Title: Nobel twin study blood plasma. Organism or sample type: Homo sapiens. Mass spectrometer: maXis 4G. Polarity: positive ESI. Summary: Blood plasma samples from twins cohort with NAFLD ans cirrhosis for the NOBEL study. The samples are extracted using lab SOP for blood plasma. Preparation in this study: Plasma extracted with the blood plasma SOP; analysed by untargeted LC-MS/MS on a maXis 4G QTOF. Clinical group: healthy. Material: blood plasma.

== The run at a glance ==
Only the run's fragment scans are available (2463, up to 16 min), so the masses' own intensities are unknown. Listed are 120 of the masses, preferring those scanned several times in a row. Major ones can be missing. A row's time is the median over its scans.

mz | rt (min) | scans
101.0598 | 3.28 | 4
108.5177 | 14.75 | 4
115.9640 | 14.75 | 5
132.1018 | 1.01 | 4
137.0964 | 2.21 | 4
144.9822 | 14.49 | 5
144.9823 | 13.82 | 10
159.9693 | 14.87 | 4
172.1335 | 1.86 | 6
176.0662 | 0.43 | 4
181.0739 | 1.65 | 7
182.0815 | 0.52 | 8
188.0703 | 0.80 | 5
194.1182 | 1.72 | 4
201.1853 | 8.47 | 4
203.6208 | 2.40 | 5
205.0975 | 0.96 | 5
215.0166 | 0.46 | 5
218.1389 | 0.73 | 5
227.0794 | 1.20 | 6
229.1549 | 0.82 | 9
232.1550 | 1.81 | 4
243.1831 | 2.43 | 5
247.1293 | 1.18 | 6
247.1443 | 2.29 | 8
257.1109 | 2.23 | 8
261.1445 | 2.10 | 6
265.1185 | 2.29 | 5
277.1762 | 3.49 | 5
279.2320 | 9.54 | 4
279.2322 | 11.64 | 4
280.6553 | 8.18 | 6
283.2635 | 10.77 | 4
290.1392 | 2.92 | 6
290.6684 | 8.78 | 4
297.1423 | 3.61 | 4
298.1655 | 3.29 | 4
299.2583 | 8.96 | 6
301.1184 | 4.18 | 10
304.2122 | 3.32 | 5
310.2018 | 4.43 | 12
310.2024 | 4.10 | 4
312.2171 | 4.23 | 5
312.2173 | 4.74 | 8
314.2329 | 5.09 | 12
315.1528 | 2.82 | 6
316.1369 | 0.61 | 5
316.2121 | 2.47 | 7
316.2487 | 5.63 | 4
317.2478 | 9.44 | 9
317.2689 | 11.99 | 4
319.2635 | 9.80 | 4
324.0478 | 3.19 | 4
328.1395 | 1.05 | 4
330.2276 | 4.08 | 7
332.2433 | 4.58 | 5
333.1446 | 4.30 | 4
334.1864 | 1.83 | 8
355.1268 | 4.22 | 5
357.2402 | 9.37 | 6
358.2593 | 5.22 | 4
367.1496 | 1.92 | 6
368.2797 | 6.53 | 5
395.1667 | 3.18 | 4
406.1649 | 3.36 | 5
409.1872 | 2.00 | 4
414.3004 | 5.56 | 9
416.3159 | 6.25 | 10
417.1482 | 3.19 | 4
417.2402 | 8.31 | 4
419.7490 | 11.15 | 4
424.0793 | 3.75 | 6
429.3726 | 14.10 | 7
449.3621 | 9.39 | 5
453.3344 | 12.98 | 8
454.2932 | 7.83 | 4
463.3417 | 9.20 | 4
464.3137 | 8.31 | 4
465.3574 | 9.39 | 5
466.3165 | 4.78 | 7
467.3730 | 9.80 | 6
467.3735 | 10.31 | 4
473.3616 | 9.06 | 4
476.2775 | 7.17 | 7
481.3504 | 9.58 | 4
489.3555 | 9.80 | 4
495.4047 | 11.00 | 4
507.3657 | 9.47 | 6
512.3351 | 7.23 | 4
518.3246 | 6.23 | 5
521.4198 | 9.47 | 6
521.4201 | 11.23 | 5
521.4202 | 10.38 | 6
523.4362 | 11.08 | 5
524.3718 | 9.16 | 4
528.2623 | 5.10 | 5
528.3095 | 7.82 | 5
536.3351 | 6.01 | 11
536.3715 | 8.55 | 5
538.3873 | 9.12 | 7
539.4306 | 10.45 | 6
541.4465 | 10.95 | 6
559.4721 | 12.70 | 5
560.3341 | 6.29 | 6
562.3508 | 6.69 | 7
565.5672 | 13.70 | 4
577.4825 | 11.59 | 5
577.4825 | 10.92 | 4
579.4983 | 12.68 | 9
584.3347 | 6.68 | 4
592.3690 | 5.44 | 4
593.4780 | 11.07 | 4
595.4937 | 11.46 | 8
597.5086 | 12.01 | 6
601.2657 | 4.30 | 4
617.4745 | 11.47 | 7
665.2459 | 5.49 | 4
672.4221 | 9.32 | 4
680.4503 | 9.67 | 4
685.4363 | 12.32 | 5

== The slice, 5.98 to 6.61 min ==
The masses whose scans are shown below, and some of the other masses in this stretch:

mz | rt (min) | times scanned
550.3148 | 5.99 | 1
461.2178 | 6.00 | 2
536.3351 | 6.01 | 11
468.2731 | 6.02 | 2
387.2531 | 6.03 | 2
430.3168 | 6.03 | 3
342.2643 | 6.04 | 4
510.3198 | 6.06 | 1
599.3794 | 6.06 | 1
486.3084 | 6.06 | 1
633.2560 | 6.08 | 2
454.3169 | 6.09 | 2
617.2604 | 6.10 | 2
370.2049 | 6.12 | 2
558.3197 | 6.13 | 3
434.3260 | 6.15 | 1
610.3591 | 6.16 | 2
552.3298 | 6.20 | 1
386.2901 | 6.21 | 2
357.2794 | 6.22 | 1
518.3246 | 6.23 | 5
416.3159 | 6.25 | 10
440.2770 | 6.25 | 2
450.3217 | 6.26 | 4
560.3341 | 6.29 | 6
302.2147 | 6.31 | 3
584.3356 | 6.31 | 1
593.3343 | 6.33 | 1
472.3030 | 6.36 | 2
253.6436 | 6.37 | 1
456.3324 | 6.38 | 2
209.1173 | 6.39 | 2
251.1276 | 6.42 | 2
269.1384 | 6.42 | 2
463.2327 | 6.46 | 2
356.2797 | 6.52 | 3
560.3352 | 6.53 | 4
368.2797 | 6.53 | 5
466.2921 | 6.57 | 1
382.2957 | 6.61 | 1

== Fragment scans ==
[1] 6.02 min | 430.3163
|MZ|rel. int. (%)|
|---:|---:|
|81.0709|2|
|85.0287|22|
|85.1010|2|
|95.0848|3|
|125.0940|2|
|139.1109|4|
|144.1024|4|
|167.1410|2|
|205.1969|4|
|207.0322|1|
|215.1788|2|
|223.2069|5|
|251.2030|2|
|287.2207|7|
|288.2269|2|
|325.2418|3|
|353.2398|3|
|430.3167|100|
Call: Level 3: CAR 16:1;O2 | C23H43NO6 | [M+H]+.
Peaks: 81.0709 C6H9+ | 85.0287 C4H5O2+ | 85.1010 C6H13+ | 95.0848 C7H11+ | 144.1024 C7H14NO2+ | 215.1788 C16H23+ | 223.2069 C15H27O+ | 430.3167 C23H44NO6+ (precursor)

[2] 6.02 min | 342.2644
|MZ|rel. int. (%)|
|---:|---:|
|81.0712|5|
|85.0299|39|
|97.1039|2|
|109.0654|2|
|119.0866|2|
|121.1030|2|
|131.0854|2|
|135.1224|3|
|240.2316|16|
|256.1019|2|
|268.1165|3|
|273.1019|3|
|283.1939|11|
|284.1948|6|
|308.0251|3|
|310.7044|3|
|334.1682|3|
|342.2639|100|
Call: The ion is C19H36NO4+.

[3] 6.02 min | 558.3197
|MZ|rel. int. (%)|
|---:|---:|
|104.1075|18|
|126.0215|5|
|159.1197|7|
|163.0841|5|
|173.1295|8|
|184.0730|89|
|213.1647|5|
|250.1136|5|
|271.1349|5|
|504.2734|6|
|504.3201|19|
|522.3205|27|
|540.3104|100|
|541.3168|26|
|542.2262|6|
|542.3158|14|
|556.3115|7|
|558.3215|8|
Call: Ion C28H49NO8P+, likely [M+H]+ of C28H48NO8P; structure open. Likely class: Glycerophospholipids.
Peaks: 104.1075 C5H14NO+ | 184.0730 C5H15NO4P+ | 213.1647 C16H21+ | 504.2734 C24H43NO8P+ | 540.3104 C28H47NO7P+ | 558.3215 C28H49NO8P+ (precursor)

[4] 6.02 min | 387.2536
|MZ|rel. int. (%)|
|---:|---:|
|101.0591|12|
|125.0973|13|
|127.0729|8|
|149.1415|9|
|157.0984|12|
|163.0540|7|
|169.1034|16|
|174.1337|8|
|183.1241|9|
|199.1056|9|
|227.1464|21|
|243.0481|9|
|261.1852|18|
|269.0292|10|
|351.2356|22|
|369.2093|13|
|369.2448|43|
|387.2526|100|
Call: Best ion formula, uncertain: C24H35O4+.

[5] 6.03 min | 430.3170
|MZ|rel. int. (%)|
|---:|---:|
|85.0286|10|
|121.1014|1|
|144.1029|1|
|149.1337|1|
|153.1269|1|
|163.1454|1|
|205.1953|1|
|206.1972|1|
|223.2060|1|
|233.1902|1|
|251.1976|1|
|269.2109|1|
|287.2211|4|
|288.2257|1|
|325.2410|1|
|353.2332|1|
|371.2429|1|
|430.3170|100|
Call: acylcarnitine; CAR 16:1;O2; C23H43NO6; [M+H]+. Only the carbons, unsaturation and extra oxygens of the chain are known.
Peaks: 85.0286 C4H5O2+ | 121.1014 C9H13+ | 144.1029 C7H14NO2+ | 149.1337 C11H17+ | 153.1269 C10H17O+ | 205.1953 C15H25+ | 223.2060 C15H27O+ | 233.1902 C16H25O+ | 269.2109 C16H29O3+ | 287.2211 C16H31O4+ | 325.2410 C22H31NO+• | 353.2332 C20H33O5+ | 371.2429 C20H35O6+ | 430.3170 C23H44NO6+ (precursor)

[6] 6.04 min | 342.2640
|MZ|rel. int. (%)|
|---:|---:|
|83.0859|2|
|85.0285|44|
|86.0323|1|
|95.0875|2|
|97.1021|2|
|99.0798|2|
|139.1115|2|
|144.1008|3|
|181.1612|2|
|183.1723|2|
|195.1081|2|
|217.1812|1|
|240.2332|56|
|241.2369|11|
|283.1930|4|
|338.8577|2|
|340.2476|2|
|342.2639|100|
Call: The ion is C19H36NO4+. Likely class: Fatty Acyls.
Peaks: 85.0285 C4H5O2+ | 139.1115 C9H15O+ | 240.2332 C15H30NO+ | 342.2639 C19H36NO4+ (precursor)

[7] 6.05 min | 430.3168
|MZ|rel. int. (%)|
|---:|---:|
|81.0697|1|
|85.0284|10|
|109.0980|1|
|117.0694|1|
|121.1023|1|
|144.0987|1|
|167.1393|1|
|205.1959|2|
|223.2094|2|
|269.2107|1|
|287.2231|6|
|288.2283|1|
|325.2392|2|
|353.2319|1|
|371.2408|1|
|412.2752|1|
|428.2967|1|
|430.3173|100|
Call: Tentatively the lipid CAR 16:1;O2 (C23H43NO6, [M+H]+).
Peaks: 81.0697 C6H9+ | 85.0284 C4H5O2+ | 117.0694 C9H9+ | 121.1023 C9H13+ | 205.1959 C15H25+ | 269.2107 C16H29O3+ | 287.2231 C16H31O4+ | 325.2392 C22H31NO+• | 353.2319 C20H33O5+ | 430.3173 C23H44NO6+ (precursor)

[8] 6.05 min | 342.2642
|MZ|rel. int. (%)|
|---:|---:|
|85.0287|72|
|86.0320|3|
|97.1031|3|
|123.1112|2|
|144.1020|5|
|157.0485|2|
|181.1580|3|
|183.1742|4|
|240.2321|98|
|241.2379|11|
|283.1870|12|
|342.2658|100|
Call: The ion is C19H36NO4+. Likely class: Fatty Acyls.
Peaks: 85.0287 C4H5O2+ | 144.1020 C7H14NO2+ | 240.2321 C15H30NO+ | 342.2658 C19H36NO4+ (precursor)

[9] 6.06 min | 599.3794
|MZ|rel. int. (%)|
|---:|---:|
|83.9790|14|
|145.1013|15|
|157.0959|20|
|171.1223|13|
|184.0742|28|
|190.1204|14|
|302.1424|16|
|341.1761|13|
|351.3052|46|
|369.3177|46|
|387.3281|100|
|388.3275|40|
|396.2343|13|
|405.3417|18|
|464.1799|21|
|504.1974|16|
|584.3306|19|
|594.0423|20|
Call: Ion C32H55O10+, likely [M+H]+ of C32H54O10; structure open.

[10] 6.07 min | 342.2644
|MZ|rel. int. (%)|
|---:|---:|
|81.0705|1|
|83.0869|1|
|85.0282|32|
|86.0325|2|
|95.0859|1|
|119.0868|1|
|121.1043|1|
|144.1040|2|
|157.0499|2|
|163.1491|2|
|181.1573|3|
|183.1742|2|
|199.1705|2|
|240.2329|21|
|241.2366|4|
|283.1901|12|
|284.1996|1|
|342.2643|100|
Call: The ion is C19H36NO4+. Likely class: Fatty Acyls.
Peaks: 85.0282 C4H5O2+ | 157.0499 C7H9O4+ | 163.1491 C12H19+ | 183.1742 C12H23O+ | 199.1705 C12H23O2+ | 240.2329 C15H30NO+ | 283.1901 C16H27O4+ | 342.2643 C19H36NO4+ (precursor)

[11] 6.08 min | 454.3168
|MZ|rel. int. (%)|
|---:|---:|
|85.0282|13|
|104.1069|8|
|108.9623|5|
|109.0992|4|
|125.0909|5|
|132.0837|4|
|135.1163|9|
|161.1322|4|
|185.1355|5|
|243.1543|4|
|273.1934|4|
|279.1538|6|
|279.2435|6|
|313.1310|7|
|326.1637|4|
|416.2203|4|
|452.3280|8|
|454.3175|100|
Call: acylcarnitine; CAR 18:3;O2; C25H43NO6; [M+H]+.
Peaks: 85.0282 C4H5O2+ | 104.1069 C5H14NO+ | 135.1163 C10H15+ | 161.1322 C12H17+ | 454.3175 C25H44NO6+ (precursor)

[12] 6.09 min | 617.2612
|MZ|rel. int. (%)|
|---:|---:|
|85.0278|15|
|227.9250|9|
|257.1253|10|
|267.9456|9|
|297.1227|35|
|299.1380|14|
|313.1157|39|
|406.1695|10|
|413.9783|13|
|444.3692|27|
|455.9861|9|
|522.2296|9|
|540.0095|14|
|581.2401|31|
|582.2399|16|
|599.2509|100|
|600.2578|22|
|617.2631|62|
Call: Best ion formula, uncertain: C33H37N4O8+.
Peaks: 85.0278 C4H5O2+ | 257.1253 C10H17N4O4+ | 297.1227 C17H17N2O3+ | 406.1695 C27H22N2O2+• | 581.2401 C33H33N4O6+ | 599.2509 C33H35N4O7+ | 600.2578 C33H36N4O7+• | 617.2631 C33H37N4O8+ (precursor)

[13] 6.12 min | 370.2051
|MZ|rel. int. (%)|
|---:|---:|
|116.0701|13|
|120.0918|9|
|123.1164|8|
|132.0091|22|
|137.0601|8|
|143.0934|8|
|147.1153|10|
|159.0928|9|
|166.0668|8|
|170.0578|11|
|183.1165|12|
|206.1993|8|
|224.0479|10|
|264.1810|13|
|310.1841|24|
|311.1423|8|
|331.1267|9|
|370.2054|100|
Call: Losses from the precursor: C2H4O2 to 310.1841. Fragments with one fitting formula: 137.0601 C8H9O2+, 123.1164 C9H15+.

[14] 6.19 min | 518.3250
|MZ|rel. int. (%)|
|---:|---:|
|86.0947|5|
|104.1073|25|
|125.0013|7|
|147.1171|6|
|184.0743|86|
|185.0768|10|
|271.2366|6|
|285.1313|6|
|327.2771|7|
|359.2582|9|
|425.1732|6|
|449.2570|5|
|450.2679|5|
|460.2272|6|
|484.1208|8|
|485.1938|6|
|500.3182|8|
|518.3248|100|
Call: lysophosphatidylcholine; LPC 18:3; C26H48NO7P; [M+H]+.
Peaks: 104.1073 C5H14NO+ | 147.1171 C11H15+ | 184.0743 C5H15NO4P+ | 359.2582 C23H35O3+ | 518.3248 C26H49NO7P+ (precursor)

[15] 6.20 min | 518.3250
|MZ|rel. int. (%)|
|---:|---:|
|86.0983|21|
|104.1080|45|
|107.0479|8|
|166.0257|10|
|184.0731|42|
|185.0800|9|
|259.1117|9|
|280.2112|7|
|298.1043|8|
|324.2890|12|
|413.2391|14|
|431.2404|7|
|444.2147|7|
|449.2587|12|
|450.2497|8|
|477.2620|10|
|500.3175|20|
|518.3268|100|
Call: lysophosphatidylcholine; LPC 18:3; C26H48NO7P; [M+H]+. Double-bond position and branching are not determined.
Peaks: 104.1080 C5H14NO+ | 166.0257 C4H9NO4P+ | 184.0731 C5H15NO4P+ | 259.1117 C19H15O+ | 298.1043 C10H21NO7P+ | 324.2890 C20H38NO2+ | 518.3268 C26H49NO7P+ (precursor)

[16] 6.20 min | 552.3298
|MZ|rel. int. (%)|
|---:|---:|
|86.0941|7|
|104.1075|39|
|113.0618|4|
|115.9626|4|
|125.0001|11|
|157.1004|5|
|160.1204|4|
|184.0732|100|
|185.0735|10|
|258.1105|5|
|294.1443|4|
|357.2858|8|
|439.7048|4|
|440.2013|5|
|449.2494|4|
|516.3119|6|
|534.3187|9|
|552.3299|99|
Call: The ion is C26H51NO9P+.
Peaks: 104.1075 C5H14NO+ | 125.0001 C2H6O4P+ | 157.1004 C12H13+ | 184.0732 C5H15NO4P+ | 258.1105 C8H21NO6P+ | 534.3187 C26H49NO8P+ | 552.3299 C26H51NO9P+ (precursor)

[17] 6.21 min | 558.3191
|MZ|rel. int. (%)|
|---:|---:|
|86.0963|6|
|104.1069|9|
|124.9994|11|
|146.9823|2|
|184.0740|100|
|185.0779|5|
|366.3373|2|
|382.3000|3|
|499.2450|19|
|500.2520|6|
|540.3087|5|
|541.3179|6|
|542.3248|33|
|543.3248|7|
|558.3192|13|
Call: Best ion formula, uncertain: C26H50NNaO8P+. Likely class: Glycerophospholipids.
Peaks: 86.0963 C5H12N+ | 104.1069 C5H14NO+ | 499.2450 C23H41NaO8P+ | 540.3087 C26H48NNaO7P+ | 558.3192 C26H50NNaO8P+ (precursor)

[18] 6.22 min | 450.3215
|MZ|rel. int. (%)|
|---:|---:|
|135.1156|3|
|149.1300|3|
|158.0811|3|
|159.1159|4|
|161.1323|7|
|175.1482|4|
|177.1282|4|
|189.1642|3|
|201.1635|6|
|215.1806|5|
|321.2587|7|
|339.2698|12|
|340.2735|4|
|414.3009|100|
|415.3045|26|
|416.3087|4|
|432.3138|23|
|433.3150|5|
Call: [M+H]+ of Glycoursodeoxycholic acid (C26H43NO5); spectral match. CC(CCC(=O)NCC(=O)O)C1CCC2C3C(O)CC4CC(O)CCC4(C)C3CCC12C. Class: Lipids and lipid-like molecules > Steroids and steroid derivatives.
Peaks: 158.0811 C7H12NO3+ (*C(C)CCC(=O)NCC(=O)O) | 161.1323 C12H17+ | 175.1482 C13H19+ | 177.1282 C12H17O+ | 189.1642 C14H21+ | 201.1635 C15H21+ | 215.1806 C16H23+ | 321.2587 C24H33+ | 339.2698 C24H35O+ | 414.3009 C26H40NO3+

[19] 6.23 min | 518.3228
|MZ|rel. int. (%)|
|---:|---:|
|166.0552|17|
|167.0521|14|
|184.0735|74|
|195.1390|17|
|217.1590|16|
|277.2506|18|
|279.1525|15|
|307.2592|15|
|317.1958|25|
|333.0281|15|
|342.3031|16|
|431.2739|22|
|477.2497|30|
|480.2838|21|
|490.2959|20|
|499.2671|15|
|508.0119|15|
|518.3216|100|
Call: [M+H]+ of LPC 18:3, C26H48NO7P (rule-based lipid annotation).
Peaks: 184.0735 C5H15NO4P+ | 195.1390 C12H19O2+ | 217.1590 C15H21O+ | 518.3216 C26H49NO7P+ (precursor)

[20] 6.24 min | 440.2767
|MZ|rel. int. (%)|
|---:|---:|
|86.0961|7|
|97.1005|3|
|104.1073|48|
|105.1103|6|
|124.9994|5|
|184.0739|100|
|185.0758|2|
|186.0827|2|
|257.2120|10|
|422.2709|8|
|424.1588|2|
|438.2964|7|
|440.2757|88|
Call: LPC 12:0, C20H42NO7P, [M+H]+; lysophosphatidylcholine by its class-specific fragments. Branching and the place of the chain on the backbone are not determined.
Peaks: 86.0961 C5H12N+ | 104.1073 C5H14NO+ | 124.9994 C2H6O4P+ | 184.0739 C5H15NO4P+ | 257.2120 C15H29O3+ | 440.2757 C20H43NO7P+ (precursor)

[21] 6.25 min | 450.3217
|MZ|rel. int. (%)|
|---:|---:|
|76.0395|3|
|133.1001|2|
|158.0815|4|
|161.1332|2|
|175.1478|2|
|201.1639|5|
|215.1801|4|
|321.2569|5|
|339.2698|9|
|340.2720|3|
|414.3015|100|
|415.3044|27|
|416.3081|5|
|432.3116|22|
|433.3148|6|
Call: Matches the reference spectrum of Glycoursodeoxycholic acid. Formula C26H43NO5, ion [M+H]+, structure C1C(O)CCC2(C)C1CC(O)C1C2CCC2(C)C(C(C)CCC(=O)NCC(=O)O)CCC12. Ambiguous: Glycohyodeoxycholic acid (CC(CCC(=O)NCC(=O)O)C1CCC2C3CC(O)C4CC(O)CCC4(C)C3CCC12C) fits too.
Peaks: 158.0815 C7H12NO3+ | 161.1332 C12H17+ | 175.1478 C13H19+ | 201.1639 C15H21+ | 215.1801 C16H23+ | 321.2569 C24H33+ | 339.2698 C24H35O+ | 414.3015 C26H40NO3+ | 432.3116 C26H42NO4+

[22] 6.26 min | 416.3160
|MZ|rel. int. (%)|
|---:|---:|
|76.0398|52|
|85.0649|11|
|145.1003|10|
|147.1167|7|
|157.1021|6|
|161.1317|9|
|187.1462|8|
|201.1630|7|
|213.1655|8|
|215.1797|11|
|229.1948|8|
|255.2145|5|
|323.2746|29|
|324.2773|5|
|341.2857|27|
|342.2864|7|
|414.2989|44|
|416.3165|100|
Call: Glycolithocholic acid, CC(CCC(=O)NCC(=O)O)C1CCC2C3CCC4CC(O)CCC4(C)C3CCC12C or a close isomer (C26H43NO4, [M+H-H2O]+). Likely class: Steroids and steroid derivatives.
Candidates for C26H43NO4 [M+H-H2O]+, with the chance of each: 39% Glycolithocholic acid, CC(CCC(=O)NCC(=O)O)C1CCC2C3CCC4CC(O)CCC4(C)C3CCC12C | 61% something else
Peaks: 76.0398 C2H6NO2+ | 85.0649 C5H9O+ | 147.1167 C11H15+ | 157.1021 C12H13+ | 161.1317 C12H17+ | 215.1797 C16H23+ | 229.1948 C17H25+ | 323.2746 C24H35+ | 341.2857 C24H37O+ | 416.3165 C26H42NO3+ (precursor)

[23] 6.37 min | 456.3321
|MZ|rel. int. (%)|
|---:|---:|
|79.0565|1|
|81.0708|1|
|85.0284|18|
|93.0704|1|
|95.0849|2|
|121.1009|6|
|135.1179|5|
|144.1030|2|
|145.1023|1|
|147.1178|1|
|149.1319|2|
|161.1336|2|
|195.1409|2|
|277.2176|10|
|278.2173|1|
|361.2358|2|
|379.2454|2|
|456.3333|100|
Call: Lipid: CAR 18:2;O2 (C25H45NO6, [M+H]+). The places of the oxygens and of any double bond are not determined.
Peaks: 81.0708 C6H9+ | 85.0284 C4H5O2+ | 93.0704 C7H9+ | 95.0849 C7H11+ | 121.1009 C9H13+ | 135.1179 C10H15+ | 144.1030 C7H14NO2+ | 145.1023 C11H13+ | 147.1178 C11H15+ | 149.1319 C11H17+ | 161.1336 C12H17+ | 277.2176 C18H29O2+ | 456.3333 C25H46NO6+ (precursor)

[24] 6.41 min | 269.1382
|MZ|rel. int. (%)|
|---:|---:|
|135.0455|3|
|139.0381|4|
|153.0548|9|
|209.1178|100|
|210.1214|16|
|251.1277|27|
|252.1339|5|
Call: The ion is C14H21O5+.
Peaks: 153.0548 C8H9O3+ | 209.1178 C12H17O3+ | 251.1277 C14H19O4+

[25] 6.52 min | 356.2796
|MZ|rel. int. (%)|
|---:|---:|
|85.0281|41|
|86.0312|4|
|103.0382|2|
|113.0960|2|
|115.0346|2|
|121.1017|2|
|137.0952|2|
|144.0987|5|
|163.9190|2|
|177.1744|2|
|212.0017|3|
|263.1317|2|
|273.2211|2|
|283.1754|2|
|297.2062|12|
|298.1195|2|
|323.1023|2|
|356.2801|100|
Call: The ion is C20H38NO4+. Likely class: Fatty Acyls.
Peaks: 85.0281 C4H5O2+ | 103.0382 C4H7O3+ | 113.0960 C7H13O+ | 121.1017 C9H13+ | 273.2211 C19H29O+ | 297.2062 C17H29O4+ | 356.2801 C20H38NO4+ (precursor)

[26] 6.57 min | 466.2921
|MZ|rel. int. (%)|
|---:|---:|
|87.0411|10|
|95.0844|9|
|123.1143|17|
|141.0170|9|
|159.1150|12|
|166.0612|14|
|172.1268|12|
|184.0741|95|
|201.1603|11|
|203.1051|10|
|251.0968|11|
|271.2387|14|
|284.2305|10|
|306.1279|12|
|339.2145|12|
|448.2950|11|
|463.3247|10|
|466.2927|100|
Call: lysophosphatidylcholine; LPC 14:1; C22H44NO7P; [M+H]+. Double-bond position and branching are not determined.
Peaks: 184.0741 C5H15NO4P+ | 466.2927 C22H45NO7P+ (precursor)

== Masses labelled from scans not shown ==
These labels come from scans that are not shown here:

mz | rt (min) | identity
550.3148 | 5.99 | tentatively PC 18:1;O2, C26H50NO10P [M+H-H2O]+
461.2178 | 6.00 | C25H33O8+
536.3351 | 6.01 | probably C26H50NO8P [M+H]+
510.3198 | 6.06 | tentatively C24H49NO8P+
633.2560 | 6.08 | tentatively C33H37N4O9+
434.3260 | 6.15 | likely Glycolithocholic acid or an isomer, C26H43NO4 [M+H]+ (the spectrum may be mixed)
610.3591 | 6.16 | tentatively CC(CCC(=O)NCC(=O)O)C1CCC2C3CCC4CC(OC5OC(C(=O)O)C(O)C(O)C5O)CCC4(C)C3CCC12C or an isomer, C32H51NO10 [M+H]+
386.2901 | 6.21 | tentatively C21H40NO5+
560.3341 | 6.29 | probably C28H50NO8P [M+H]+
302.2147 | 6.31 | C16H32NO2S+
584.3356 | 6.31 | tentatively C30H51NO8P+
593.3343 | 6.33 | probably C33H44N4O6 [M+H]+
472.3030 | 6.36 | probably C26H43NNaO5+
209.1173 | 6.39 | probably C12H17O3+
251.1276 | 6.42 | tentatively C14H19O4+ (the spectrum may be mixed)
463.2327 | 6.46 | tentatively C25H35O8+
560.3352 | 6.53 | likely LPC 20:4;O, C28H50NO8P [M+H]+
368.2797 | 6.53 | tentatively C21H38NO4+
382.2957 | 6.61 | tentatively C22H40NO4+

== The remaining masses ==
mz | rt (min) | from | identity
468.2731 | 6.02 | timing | probably [M+K]+ of the molecule that gives 430.3168 (CAR 16:1;O2)
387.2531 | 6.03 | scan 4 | tentatively C24H35O4+
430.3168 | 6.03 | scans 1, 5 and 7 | CAR 16:1;O2, C23H43NO6 [M+H]+
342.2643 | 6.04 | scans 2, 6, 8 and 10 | probably C19H36NO4+
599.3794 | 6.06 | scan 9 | probably C32H54O10 [M+H]+
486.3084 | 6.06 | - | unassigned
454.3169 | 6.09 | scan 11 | CAR 18:3;O2, C25H43NO6 [M+H]+
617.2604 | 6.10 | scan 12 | tentatively C33H37N4O8+
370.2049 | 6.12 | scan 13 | unassigned
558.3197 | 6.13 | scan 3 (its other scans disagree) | probably C28H48NO8P [M+H]+
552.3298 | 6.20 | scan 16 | C26H51NO9P+
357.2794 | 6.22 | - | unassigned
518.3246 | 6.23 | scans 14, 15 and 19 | LPC 18:3, C26H48NO7P [M+H]+
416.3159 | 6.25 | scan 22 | Glycolithocholic acid or an isomer, C26H43NO4 [M+H-H2O]+
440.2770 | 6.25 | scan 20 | LPC 12:0, C20H42NO7P [M+H]+
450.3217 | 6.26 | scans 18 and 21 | putatively Glycoursodeoxycholic acid, C26H43NO5 [M+H]+
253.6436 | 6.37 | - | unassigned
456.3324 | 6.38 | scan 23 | CAR 18:2;O2, C25H45NO6 [M+H]+
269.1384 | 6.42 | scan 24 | C14H21O5+
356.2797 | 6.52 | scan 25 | C20H38NO4+
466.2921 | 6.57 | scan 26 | LPC 14:1, C22H44NO7P [M+H]+

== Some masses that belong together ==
- At 6.03 min, 2 masses probably come from one molecule, CAR 16:1;O2 (C23H43NO6): 430.3168 [M+H]+ and 468.2731 [M+K]+.